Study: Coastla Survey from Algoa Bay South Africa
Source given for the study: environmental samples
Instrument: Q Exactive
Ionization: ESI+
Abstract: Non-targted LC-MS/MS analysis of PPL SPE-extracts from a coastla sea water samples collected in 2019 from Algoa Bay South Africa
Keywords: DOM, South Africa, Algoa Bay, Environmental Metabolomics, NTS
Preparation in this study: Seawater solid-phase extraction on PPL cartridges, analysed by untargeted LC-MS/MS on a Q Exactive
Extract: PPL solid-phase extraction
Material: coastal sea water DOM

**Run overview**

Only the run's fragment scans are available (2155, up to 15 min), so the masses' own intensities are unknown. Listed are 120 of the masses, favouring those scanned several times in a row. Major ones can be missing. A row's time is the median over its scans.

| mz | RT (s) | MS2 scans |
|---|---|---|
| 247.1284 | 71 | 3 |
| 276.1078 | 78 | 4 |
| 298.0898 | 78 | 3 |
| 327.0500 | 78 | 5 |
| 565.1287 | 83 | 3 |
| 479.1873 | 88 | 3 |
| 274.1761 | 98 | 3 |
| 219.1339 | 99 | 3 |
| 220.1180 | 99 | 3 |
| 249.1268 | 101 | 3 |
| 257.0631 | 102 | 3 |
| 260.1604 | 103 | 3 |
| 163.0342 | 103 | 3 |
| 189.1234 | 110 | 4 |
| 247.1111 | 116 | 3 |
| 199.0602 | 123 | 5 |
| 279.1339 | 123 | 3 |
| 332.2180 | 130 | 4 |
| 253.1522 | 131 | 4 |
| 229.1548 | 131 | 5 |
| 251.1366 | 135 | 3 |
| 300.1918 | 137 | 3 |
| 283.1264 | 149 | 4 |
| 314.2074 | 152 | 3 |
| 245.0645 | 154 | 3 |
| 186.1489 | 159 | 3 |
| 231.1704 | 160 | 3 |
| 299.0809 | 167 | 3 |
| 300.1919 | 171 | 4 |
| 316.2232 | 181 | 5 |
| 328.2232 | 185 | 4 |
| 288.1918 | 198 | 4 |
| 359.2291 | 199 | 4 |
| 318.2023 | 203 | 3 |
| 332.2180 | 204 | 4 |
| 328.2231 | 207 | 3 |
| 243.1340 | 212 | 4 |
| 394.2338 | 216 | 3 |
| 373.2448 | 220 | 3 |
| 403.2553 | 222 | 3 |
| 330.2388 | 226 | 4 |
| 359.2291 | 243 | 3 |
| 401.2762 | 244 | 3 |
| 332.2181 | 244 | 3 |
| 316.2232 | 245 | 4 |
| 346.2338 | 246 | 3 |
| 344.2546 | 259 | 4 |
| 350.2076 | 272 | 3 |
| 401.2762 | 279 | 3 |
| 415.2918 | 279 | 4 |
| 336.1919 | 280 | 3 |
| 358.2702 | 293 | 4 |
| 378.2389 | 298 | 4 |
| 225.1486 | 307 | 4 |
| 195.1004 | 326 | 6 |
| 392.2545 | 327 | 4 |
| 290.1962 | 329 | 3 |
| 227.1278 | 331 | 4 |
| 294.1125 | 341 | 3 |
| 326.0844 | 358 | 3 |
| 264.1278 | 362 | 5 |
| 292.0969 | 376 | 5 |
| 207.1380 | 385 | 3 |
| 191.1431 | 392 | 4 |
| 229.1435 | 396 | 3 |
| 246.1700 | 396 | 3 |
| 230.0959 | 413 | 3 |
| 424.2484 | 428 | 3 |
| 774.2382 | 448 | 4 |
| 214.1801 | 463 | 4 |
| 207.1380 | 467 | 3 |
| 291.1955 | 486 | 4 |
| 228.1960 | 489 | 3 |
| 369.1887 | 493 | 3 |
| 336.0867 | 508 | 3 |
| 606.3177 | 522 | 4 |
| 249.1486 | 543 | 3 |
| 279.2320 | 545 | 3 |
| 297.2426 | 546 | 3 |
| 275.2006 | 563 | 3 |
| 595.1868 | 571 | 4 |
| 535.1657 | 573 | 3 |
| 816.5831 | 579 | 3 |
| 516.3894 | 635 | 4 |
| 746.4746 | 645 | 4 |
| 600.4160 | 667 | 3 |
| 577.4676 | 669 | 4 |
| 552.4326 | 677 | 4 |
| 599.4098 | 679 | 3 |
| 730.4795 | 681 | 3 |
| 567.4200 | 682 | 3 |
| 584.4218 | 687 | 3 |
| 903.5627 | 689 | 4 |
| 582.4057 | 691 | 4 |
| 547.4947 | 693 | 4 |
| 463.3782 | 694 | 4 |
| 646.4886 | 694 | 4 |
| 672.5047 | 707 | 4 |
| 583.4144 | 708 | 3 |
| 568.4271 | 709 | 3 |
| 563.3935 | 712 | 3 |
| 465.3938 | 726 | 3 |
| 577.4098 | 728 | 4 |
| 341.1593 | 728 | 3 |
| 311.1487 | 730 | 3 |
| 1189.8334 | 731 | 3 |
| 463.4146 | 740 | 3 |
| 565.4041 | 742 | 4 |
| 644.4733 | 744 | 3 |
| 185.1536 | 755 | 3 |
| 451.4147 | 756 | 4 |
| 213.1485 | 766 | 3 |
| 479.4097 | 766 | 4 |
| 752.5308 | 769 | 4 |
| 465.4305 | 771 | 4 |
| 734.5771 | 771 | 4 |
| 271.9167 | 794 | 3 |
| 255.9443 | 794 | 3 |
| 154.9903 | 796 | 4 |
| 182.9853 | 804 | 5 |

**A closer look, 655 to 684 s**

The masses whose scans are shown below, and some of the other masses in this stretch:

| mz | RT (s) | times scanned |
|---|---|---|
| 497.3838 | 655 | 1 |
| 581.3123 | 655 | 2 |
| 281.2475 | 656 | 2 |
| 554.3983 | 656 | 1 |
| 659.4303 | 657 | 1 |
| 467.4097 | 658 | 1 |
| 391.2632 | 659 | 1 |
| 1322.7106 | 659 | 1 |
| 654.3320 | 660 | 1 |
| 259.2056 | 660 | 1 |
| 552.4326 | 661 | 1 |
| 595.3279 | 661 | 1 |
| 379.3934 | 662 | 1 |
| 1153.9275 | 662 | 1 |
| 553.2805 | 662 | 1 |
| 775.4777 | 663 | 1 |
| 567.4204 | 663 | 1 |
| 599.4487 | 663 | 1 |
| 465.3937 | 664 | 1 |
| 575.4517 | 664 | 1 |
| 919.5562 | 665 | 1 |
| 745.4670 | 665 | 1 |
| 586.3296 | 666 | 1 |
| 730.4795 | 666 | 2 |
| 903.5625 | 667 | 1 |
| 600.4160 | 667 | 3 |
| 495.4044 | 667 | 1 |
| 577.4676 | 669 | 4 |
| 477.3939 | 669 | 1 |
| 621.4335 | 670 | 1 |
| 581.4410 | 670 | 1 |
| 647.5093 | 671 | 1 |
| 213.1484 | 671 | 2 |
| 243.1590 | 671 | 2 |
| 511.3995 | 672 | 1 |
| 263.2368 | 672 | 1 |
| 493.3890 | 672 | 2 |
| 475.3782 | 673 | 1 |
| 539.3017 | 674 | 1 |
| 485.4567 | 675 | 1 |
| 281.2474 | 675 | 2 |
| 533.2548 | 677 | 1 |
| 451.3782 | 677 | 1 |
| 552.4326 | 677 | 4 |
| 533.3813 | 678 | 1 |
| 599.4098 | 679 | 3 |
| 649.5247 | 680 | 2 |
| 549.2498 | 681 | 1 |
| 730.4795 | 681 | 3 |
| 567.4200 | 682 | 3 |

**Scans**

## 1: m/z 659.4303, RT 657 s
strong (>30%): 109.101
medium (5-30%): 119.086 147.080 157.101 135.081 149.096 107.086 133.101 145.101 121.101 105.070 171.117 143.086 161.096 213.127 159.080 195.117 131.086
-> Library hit: Fucoxanthin; C42H58O6; [M+H]+; CC(=O)OC1CC(C)(C)C(=C=CC(C)=CC=CC(C)=CC=CC=C(C)C=CC=C(C)C(=O)CC23OC2(C)CC(O)CC3(C)C)C(C)(O)C1.
Peak formulas, by exact mass: m/z 105.070 C8H9+; m/z 107.086 C8H11+; m/z 109.101 C8H13+; m/z 119.086 C9H11+; m/z 121.101 C9H13+; m/z 131.086 C10H11+; m/z 133.101 C10H13+; m/z 135.081 C9H11O+; m/z 143.086 C11H11+; m/z 145.101 C11H13+; m/z 147.080 C10H11O+; m/z 149.096 C10H13O+; m/z 157.101 C12H13+; m/z 159.080 C11H11O+; m/z 161.096 C11H13O+; m/z 171.117 C13H15+; m/z 195.117 C15H15+; m/z 213.127 C15H17O+

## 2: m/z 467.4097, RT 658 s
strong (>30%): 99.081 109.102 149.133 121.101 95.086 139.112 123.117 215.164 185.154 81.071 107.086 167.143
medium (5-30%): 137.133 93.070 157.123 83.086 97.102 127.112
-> Ion C29H55O4+, likely [M+H]+ of C29H54O4; structure open.
Structure candidates for C29H54O4 [M+H]+, most likely first: 8% 9-[(Z)-tetradec-9-enoyl]oxypentadecanoic acid, CCCCC=CCCCCCCCC(=O)OC(CCCCCC)CCCCCCCC(=O)O; 6% FAHFA 5:0/24:1, CCCCCCCCCCC=CCCCC(CCCCCCCC(=O)O)OC(=O)CCCC; 6% 9-[(Z)-pentadec-10-enoyl]oxytetradecanoic acid, CCCCC=CCCCCCCCCC(=O)OC(CCCCC)CCCCCCCC(=O)O; 5% CCCCCCCCC=CCCCCCCCC(=O)OC(CCCCCC)CCCC(=O)O (in silico); 4% 9-heptanoyloxydocos-13-enoic acid, CCCCCCCCC=CCCCC(CCCCCCCC(=O)O)OC(=O)CCCCCC; 71% not listed
Peak formulas, by exact mass: m/z 81.071 C6H9+; m/z 83.086 C6H11+; m/z 93.070 C7H9+; m/z 95.086 C7H11+; m/z 97.102 C7H13+; m/z 99.081 C6H11O+; m/z 107.086 C8H11+; m/z 109.102 C8H13+; m/z 121.101 C9H13+; m/z 123.117 C9H15+; m/z 127.112 C8H15O+; m/z 137.133 C10H17+; m/z 139.112 C9H15O+; m/z 149.133 C11H17+; m/z 157.123 C9H17O2+; m/z 167.143 C11H19O+; m/z 185.154 C11H21O2+; m/z 215.164 C12H23O3+

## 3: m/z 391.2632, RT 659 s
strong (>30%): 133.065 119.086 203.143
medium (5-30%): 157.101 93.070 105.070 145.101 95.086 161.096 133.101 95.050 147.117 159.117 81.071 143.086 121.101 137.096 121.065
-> Tentative composition C27H35O2+.
Structure candidates for C27H34O2 [M+H]+, most likely first: 21% CC(C=CC=O)=CC=CC=C(C)C=CC=C(C)C=CC1=C(C)C(=O)CCC1(C)C (in silico); 79% not listed
Peak formulas, by exact mass: m/z 81.071 C6H9+; m/z 93.070 C7H9+; m/z 95.050 C6H7O+; m/z 95.086 C7H11+; m/z 105.070 C8H9+; m/z 119.086 C9H11+; m/z 121.065 C8H9O+; m/z 121.101 C9H13+; m/z 133.065 C9H9O+; m/z 133.101 C10H13+; m/z 137.096 C9H13O+; m/z 143.086 C11H11+; m/z 145.101 C11H13+; m/z 147.117 C11H15+; m/z 157.101 C12H13+; m/z 159.117 C12H15+; m/z 161.096 C11H13O+; m/z 203.143 C14H19O+

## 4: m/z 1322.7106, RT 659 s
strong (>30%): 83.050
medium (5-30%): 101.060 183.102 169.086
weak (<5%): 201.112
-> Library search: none. No confident formula. Low-mass fragments fit 101.060 C5H9O2+, 83.050 C5H7O+.

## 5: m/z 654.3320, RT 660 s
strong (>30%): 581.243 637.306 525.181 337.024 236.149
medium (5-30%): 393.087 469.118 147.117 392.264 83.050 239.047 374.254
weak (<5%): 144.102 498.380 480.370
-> Tentative composition C33H54NO8P2+. Class: Organic phosphoric acids and derivatives.
Peak formulas, by exact mass: m/z 83.050 C5H7O+; m/z 147.117 C11H15+; m/z 236.149 C10H22NO5+; m/z 239.047 C11H12O4P+; m/z 337.024 C11H15O8P2+; m/z 393.087 C15H23O8P2+; m/z 469.118 C21H27O8P2+; m/z 525.181 C25H35O8P2+; m/z 581.243 C29H43O8P2+ loss of C4H11N; m/z 637.306 C33H51O8P2+ loss of NH3

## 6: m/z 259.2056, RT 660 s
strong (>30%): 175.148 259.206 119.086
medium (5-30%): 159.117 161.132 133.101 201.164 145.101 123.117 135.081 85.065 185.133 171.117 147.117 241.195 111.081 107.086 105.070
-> Composition C18H27O+; not identified further. Class: Prenol lipids.
Peak formulas, by exact mass: m/z 85.065 C5H9O+; m/z 105.070 C8H9+; m/z 107.086 C8H11+; m/z 111.081 C7H11O+; m/z 119.086 C9H11+; m/z 123.117 C9H15+; m/z 133.101 C10H13+; m/z 135.081 C9H11O+; m/z 145.101 C11H13+; m/z 147.117 C11H15+; m/z 159.117 C12H15+; m/z 161.132 C12H17+ loss of C6H10O; m/z 171.117 C13H15+ loss of C5H12O; m/z 175.148 C13H19+ loss of C5H8O; m/z 185.133 C14H17+ loss of C4H10O; m/z 201.164 C15H21+ loss of C3H6O; m/z 241.195 C18H25+ loss of H2O; m/z 259.206 C18H27O+ precursor

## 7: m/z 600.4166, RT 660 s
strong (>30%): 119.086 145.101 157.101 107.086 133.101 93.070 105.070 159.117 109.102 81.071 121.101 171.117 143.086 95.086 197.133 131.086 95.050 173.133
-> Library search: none. No confident formula. Low-mass fragments fit 173.133 C13H17+, 171.117 C13H15+, 159.117 C12H15+, 157.101 C12H13+, 145.101 C11H13+, 143.086 C11H11+, 133.101 C10H13+, 131.086 C10H11+, 121.101 C9H13+, 119.086 C9H11+, 109.102 C8H13+, 107.086 C8H11+, 105.070 C8H9+, 95.086 C7H11+, 95.050 C6H7O+, 93.070 C7H9+, 81.071 C6H9+.

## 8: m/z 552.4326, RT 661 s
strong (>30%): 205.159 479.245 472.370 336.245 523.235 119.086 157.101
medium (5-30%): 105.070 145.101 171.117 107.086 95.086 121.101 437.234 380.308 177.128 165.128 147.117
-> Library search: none. No confident formula. Low-mass fragments fit 171.117 C13H15+, 165.128 C11H17O+, 157.101 C12H13+, 147.117 C11H15+, 145.101 C11H13+, 121.101 C9H13+, 119.086 C9H11+, 107.086 C8H11+, 105.070 C8H9+, 95.086 C7H11+.

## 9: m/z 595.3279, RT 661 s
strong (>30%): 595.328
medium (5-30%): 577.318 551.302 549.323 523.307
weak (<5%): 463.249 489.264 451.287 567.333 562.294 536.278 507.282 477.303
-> Ion C36H43N4O4+, likely [M+H]+ of C36H42N4O4; structure open. Class: Tetrapyrroles and derivatives.
Structure candidates for C36H42N4O4 [M+H]+, most likely first: 7% CCCC1=C(C)c2cc3[nH]c(c(C)c4nc(c5c6[nH]c(cc1n2)c(CC)c6C(O)=C5)C(CCC(=O)O)C4C)c(C)c3C(C)O; 3% CCC1=C(C)c2cc3[nH]c(c(C)c4nc(c5c6[nH]c(cc1n2)c(CC)c6C(=O)C5)C(CCC(=O)OC)C4C)c(C)c3C(C)O; 90% not listed
Peak formulas, by exact mass: m/z 451.287 C30H35N4+; m/z 463.249 C27H33N3O4+•; m/z 489.264 C32H33N4O+; m/z 523.307 C33H39N4O2+ loss of C3H4O2; m/z 549.323 C35H41N4O2+ loss of CH2O2; m/z 551.302 C34H39N4O3+ loss of C2H4O; m/z 567.333 C35H43N4O3+ loss of CO; m/z 577.318 C36H41N4O3+ loss of H2O; m/z 595.328 C36H43N4O4+ precursor

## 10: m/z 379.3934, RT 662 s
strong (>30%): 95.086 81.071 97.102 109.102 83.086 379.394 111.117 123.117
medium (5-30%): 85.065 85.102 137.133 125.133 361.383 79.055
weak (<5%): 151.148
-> Composition C26H51O+; not identified further.
Peak formulas, by exact mass: m/z 79.055 C6H7+; m/z 81.071 C6H9+; m/z 83.086 C6H11+; m/z 85.065 C5H9O+; m/z 85.102 C6H13+; m/z 95.086 C7H11+; m/z 97.102 C7H13+; m/z 109.102 C8H13+; m/z 111.117 C8H15+; m/z 123.117 C9H15+; m/z 125.133 C9H17+; m/z 137.133 C10H17+; m/z 151.148 C11H19+; m/z 361.383 C26H49+ loss of H2O; m/z 379.394 C26H51O+ precursor

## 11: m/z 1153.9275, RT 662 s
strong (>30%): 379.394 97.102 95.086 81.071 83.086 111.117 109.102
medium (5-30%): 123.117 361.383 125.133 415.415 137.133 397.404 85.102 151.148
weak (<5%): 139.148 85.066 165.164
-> Tentative composition C64H129O16+.
Peak formulas, by exact mass: m/z 81.071 C6H9+; m/z 83.086 C6H11+; m/z 85.066 C5H9O+; m/z 85.102 C6H13+; m/z 95.086 C7H11+; m/z 97.102 C7H13+; m/z 109.102 C8H13+; m/z 111.117 C8H15+; m/z 123.117 C9H15+; m/z 125.133 C9H17+; m/z 137.133 C10H17+; m/z 139.148 C10H19+; m/z 151.148 C11H19+; m/z 361.383 C26H49+; m/z 379.394 C26H51O+; m/z 415.415 C26H55O3+

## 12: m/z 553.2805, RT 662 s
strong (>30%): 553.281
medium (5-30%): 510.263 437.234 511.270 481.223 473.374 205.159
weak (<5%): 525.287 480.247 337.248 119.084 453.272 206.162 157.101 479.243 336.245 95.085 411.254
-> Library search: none. No confident formula. Neutral losses: CO to 525.287, C2H2O to 511.270. Low-mass fragments fit 157.101 C12H13+.

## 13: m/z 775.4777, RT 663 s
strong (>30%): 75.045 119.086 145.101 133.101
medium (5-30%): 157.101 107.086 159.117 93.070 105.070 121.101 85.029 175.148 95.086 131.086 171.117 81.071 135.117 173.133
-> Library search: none. No confident formula. Low-mass fragments fit 173.133 C13H17+, 171.117 C13H15+, 159.117 C12H15+, 157.101 C12H13+, 145.101 C11H13+, 135.117 C10H15+, 133.101 C10H13+, 131.086 C10H11+, 121.101 C9H13+, 119.086 C9H11+, 107.086 C8H11+, 105.070 C8H9+, 95.086 C7H11+, 93.070 C7H9+, 85.029 C4H5O2+, 81.071 C6H9+.

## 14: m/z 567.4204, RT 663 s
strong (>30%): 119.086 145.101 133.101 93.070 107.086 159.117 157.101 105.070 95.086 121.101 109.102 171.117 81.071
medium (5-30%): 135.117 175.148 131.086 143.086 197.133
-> Ion C40H55O2+, likely [M+H]+ of C40H54O2; structure open. Class: Prenol lipids.
Structure candidates for C40H54O2 [M+H]+, most likely first: 11% Diatoxanthin, CC(C#CC1=C(C)CC(O)CC1(C)C)=CC=CC(C)=CC=CC=C(C)C=CC=C(C)C=CC1=C(C)CC(O)CC1(C)C; 89% not listed
Peak formulas, by exact mass: m/z 81.071 C6H9+; m/z 93.070 C7H9+; m/z 95.086 C7H11+; m/z 105.070 C8H9+; m/z 107.086 C8H11+; m/z 109.102 C8H13+; m/z 119.086 C9H11+; m/z 121.101 C9H13+; m/z 131.086 C10H11+; m/z 133.101 C10H13+; m/z 135.117 C10H15+; m/z 143.086 C11H11+; m/z 145.101 C11H13+; m/z 157.101 C12H13+; m/z 159.117 C12H15+; m/z 171.117 C13H15+; m/z 175.148 C13H19+; m/z 197.133 C15H17+

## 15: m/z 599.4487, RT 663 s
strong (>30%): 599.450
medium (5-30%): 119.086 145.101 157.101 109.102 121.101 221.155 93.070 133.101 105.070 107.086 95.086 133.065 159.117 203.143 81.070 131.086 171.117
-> [M+Na]+ of C32H64O8; probably CC(O)CCCCCCCCCCCCCCCCCCCCCC(O)CCOC1OC(CO)C(O)C(O)C1O or a near isomer. Class: Fatty Acyls. This ion alone may not settle the call.
Peak formulas, by exact mass: m/z 81.070 C6H9+; m/z 93.070 C7H9+; m/z 95.086 C7H11+; m/z 105.070 C8H9+; m/z 107.086 C8H11+; m/z 109.102 C8H13+; m/z 119.086 C9H11+; m/z 121.101 C9H13+; m/z 131.086 C10H11+; m/z 133.065 C9H9O+; m/z 133.101 C10H13+; m/z 145.101 C11H13+; m/z 157.101 C12H13+; m/z 159.117 C12H15+; m/z 171.117 C13H15+; m/z 203.143 C14H19O+; m/z 221.155 C14H21O2+; m/z 599.450 C32H64NaO8+ precursor

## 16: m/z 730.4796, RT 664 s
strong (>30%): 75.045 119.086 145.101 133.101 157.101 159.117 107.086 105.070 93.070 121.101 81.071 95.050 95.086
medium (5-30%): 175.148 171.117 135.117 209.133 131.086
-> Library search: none. No confident formula. Low-mass fragments fit 171.117 C13H15+, 159.117 C12H15+, 157.101 C12H13+, 145.101 C11H13+, 135.117 C10H15+, 133.101 C10H13+, 131.086 C10H11+, 121.101 C9H13+, 119.086 C9H11+, 107.086 C8H11+, 105.070 C8H9+, 95.086 C7H11+, 95.050 C6H7O+, 93.070 C7H9+, 81.071 C6H9+, 75.045 C3H7O2+.

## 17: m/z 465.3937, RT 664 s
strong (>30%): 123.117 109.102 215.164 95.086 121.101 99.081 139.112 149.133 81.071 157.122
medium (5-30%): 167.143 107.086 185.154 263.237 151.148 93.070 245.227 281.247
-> Tentative composition C29H53O4+.
Peak formulas, by exact mass: m/z 81.071 C6H9+; m/z 93.070 C7H9+; m/z 95.086 C7H11+; m/z 99.081 C6H11O+; m/z 107.086 C8H11+; m/z 109.102 C8H13+; m/z 121.101 C9H13+; m/z 123.117 C9H15+; m/z 139.112 C9H15O+; m/z 149.133 C11H17+; m/z 151.148 C11H19+; m/z 157.122 C9H17O2+; m/z 167.143 C11H19O+; m/z 185.154 C11H21O2+; m/z 215.164 C12H23O3+; m/z 245.227 C18H29+; m/z 263.237 C18H31O+; m/z 281.247 C18H33O2+

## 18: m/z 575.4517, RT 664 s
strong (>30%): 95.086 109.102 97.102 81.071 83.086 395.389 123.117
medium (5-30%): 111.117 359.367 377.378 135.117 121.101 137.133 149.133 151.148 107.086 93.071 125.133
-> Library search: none. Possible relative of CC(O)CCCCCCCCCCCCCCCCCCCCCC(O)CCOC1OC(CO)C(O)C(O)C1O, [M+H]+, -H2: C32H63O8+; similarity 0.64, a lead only. Formula candidates: C32H63O8+, score 0.87. If right, neutral C32H62O8, [M+H]+. If C32H63O8+: fragments: 395.389 C26H51O2+, 377.378 C26H49O+, 151.148 C11H19+, 149.133 C11H17+, 137.133 C10H17+, 135.117 C10H15+, 125.133 C9H17+, 123.117 C9H15+, 121.101 C9H13+, 111.117 C8H15+, 109.102 C8H13+, 107.086 C8H11+, 97.102 C7H13+, 95.086 C7H11+, 93.071 C7H9+, 83.086 C6H11+, 81.071 C6H9+. Neutral losses: C6H12O6 to 395.389.

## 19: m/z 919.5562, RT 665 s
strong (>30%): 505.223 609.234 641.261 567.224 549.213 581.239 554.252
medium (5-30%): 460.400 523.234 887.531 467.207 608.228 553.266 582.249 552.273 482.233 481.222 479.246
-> Ion C55H75N4O8+, likely [M+H]+ of C55H74N4O8; structure open.
Peak formulas, by exact mass: m/z 467.207 C27H31O7+; m/z 479.246 C30H31N4O2+; m/z 481.222 C28H33O7+; m/z 549.213 C32H29N4O5+; m/z 552.273 C30H38N3O7+; m/z 553.266 C29H37N4O7+; m/z 554.252 C29H36N3O8+; m/z 567.224 C32H31N4O6+; m/z 581.239 C33H33N4O6+; m/z 582.249 C35H36NO7+; m/z 641.261 C35H37N4O8+; m/z 887.531 C54H71N4O7+ loss of CH4O

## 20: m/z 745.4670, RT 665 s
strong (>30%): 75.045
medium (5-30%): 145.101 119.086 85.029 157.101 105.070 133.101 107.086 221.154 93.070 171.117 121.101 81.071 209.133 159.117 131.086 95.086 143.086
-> Tentative composition C46H65O8+. This scan alone may not settle the call.
Peak formulas, by exact mass: m/z 75.045 C3H7O2+; m/z 81.071 C6H9+; m/z 85.029 C4H5O2+; m/z 93.070 C7H9+; m/z 95.086 C7H11+; m/z 105.070 C8H9+; m/z 107.086 C8H11+; m/z 119.086 C9H11+; m/z 121.101 C9H13+; m/z 131.086 C10H11+; m/z 133.101 C10H13+; m/z 143.086 C11H11+; m/z 145.101 C11H13+; m/z 157.101 C12H13+; m/z 159.117 C12H15+; m/z 171.117 C13H15+; m/z 209.133 C16H17+; m/z 221.154 C14H21O2+

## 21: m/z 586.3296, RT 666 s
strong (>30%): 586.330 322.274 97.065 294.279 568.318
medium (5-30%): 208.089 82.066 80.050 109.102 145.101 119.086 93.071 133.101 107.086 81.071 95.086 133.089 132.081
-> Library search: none. Formula candidates: C33H49NO6P+, score 0.86. If C33H49NO6P+: fragments: 568.318 C33H47NO5P+, 322.274 C20H36NO2+, 294.279 C19H36NO+, 145.101 C11H13+, 133.101 C10H13+, 132.081 C9H10N+, 119.086 C9H11+, 109.102 C8H13+, 107.086 C8H11+, 97.065 C6H9O+, 95.086 C7H11+, 93.071 C7H9+, 82.066 C5H8N+, 81.071 C6H9+, 80.050 C5H6N+.

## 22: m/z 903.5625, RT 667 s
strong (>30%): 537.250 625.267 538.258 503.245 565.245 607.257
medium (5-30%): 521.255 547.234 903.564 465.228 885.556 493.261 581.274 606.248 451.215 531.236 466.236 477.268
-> [M+H]+ of C55H74N4O7; a weak lead is C=Cc1c(C)c2cc3nc(c4c5nc(cc6[nH]c(cc1[nH]2)c(C)c6CC)C(C)=C5C(=O)OC4(O)C(=O)OC)C(CCC(=O)OCC=C(C)CCCC(C)CCCC(C)CCCC(C)C)C3C or something close to it. Class: Tetrapyrroles and derivatives.
Peak formulas, by exact mass: m/z 451.215 C28H27N4O2+; m/z 465.228 C28H33O6+; m/z 466.236 C26H32N3O5+; m/z 493.261 C31H33N4O2+; m/z 537.250 C32H33N4O4+; m/z 538.258 C32H34N4O4+•; m/z 547.234 C33H31N4O4+; m/z 565.245 C33H33N4O5+; m/z 607.257 C35H35N4O6+; m/z 625.267 C35H37N4O7+; m/z 885.556 C55H73N4O6+ loss of H2O; m/z 903.564 C55H75N4O7+ precursor

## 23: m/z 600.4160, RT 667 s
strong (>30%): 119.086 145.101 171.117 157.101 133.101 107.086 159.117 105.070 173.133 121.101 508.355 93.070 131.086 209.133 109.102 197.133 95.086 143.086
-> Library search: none. No confident formula. Low-mass fragments fit 173.133 C13H17+, 171.117 C13H15+, 159.117 C12H15+, 157.101 C12H13+, 145.101 C11H13+, 143.086 C11H11+, 133.101 C10H13+, 131.086 C10H11+, 121.101 C9H13+, 119.086 C9H11+, 109.102 C8H13+, 107.086 C8H11+, 105.070 C8H9+, 95.086 C7H11+, 93.070 C7H9+.

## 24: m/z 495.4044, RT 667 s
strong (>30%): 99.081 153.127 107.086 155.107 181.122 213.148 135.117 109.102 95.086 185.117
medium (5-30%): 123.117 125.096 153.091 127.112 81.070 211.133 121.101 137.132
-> Composition C30H55O5+; not identified further.
Peak formulas, by exact mass: m/z 81.070 C6H9+; m/z 95.086 C7H11+; m/z 99.081 C6H11O+; m/z 107.086 C8H11+; m/z 109.102 C8H13+; m/z 121.101 C9H13+; m/z 123.117 C9H15+; m/z 125.096 C8H13O+; m/z 127.112 C8H15O+; m/z 135.117 C10H15+; m/z 137.132 C10H17+; m/z 153.091 C9H13O2+; m/z 153.127 C10H17O+; m/z 155.107 C9H15O2+; m/z 181.122 C11H17O2+; m/z 185.117 C10H17O3+; m/z 211.133 C12H19O3+; m/z 213.148 C12H21O3+

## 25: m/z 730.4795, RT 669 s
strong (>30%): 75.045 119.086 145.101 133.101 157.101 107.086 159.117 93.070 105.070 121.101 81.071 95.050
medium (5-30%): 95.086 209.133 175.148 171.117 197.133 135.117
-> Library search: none. Formula candidates: C44H64N3O6+, score 0.20. Low-mass fragments fit 171.117 C13H15+, 159.117 C12H15+, 157.101 C12H13+, 145.101 C11H13+, 135.117 C10H15+, 133.101 C10H13+, 121.101 C9H13+, 119.086 C9H11+, 107.086 C8H11+, 105.070 C8H9+, 95.086 C7H11+, 95.050 C6H7O+, 93.070 C7H9+, 81.071 C6H9+, 75.045 C3H7O2+.

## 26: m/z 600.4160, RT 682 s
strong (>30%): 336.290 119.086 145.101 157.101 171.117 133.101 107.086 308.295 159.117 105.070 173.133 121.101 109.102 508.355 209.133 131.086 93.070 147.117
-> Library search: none. No confident formula. Low-mass fragments fit 173.133 C13H17+, 171.117 C13H15+, 159.117 C12H15+, 157.101 C12H13+, 147.117 C11H15+, 145.101 C11H13+, 133.101 C10H13+, 131.086 C10H11+, 121.101 C9H13+, 119.086 C9H11+, 109.102 C8H13+, 107.086 C8H11+, 105.070 C8H9+, 93.070 C7H9+.

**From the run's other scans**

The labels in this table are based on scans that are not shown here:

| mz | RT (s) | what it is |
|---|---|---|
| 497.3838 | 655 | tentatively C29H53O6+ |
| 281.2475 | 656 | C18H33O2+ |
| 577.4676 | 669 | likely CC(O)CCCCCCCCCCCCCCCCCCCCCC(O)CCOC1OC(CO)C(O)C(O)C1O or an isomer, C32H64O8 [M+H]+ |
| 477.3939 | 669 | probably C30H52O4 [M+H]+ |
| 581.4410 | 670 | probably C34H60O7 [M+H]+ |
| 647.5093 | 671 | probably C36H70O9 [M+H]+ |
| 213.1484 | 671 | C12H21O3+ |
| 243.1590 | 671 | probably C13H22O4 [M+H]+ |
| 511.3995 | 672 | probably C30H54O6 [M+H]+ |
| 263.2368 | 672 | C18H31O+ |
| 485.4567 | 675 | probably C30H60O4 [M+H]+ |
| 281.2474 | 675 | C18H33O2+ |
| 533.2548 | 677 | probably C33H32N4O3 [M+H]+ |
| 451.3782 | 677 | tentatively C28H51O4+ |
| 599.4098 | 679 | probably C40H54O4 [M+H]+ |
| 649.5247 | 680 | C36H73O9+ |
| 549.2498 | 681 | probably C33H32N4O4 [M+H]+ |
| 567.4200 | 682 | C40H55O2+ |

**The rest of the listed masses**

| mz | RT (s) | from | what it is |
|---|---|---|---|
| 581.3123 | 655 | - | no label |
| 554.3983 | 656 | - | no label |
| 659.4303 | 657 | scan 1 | putatively Fucoxanthin, C42H58O6 [M+H]+ |
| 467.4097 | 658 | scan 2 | probably C29H54O4 [M+H]+ |
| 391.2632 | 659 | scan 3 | tentatively C27H35O2+ |
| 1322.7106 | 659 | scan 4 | no label |
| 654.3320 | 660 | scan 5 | tentatively C33H54NO8P2+ |
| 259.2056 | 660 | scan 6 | C18H27O+ |
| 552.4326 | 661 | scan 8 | no label |
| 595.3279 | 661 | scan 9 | probably C36H42N4O4 [M+H]+ |
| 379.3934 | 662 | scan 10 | C26H51O+ |
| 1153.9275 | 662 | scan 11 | tentatively C64H129O16+ |
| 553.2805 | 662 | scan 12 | no label |
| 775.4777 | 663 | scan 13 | no label |
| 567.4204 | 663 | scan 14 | probably C40H54O2 [M+H]+ |
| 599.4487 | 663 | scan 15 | likely CC(O)CCCCCCCCCCCCCCCCCCCCCC(O)CCOC1OC(CO)C(O)C(O)C1O or an isomer, C32H64O8 [M+Na]+ |
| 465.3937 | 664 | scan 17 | tentatively C29H53O4+ |
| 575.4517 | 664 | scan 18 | no label |
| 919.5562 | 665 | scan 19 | probably C55H74N4O8 [M+H]+ |
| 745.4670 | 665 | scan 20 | tentatively C46H65O8+ |
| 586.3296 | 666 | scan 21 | no label |
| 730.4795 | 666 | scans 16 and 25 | no label |
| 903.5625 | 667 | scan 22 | tentatively C=Cc1c(C)c2cc3nc(c4c5nc(cc6[nH]c(cc1[nH]2)c(C)c6CC)C(C)=C5C(=O)OC4(O)C(=O)OC)C(CCC(=O)OCC=C(C)CCCC(C)CCCC(C)CCCC(C)C)C3C or an isomer, C55H74N4O7 [M+H]+ |
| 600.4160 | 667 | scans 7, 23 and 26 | no label |
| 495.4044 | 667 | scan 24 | C30H55O5+ |
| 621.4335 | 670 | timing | probably [M+2Na-H]+ of the molecule that gives 577.4676 (C32H64O8) |
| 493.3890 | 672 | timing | probably [M+H-H2O]+ of the molecule that gives 511.3995 (C30H54O6) |
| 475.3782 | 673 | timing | probably [M+H-2H2O]+ of the molecule that gives 511.3995 (C30H54O6) |
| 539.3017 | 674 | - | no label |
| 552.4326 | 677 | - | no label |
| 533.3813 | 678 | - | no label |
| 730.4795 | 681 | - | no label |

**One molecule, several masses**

- At 669 s, 2 masses probably come from one molecule, likely CC(O)CCCCCCCCCCCCCCCCCCCCCC(O)CCOC1OC(CO)C(O)C(O)C1O or an isomer (C32H64O8): 577.4676 [M+H]+ and 621.4335 [M+2Na-H]+.
- At 672 s, 3 masses probably come from one molecule, C30H54O6: 511.3995 [M+H]+, 493.3890 [M+H-H2O]+ and 475.3782 [M+H-2H2O]+.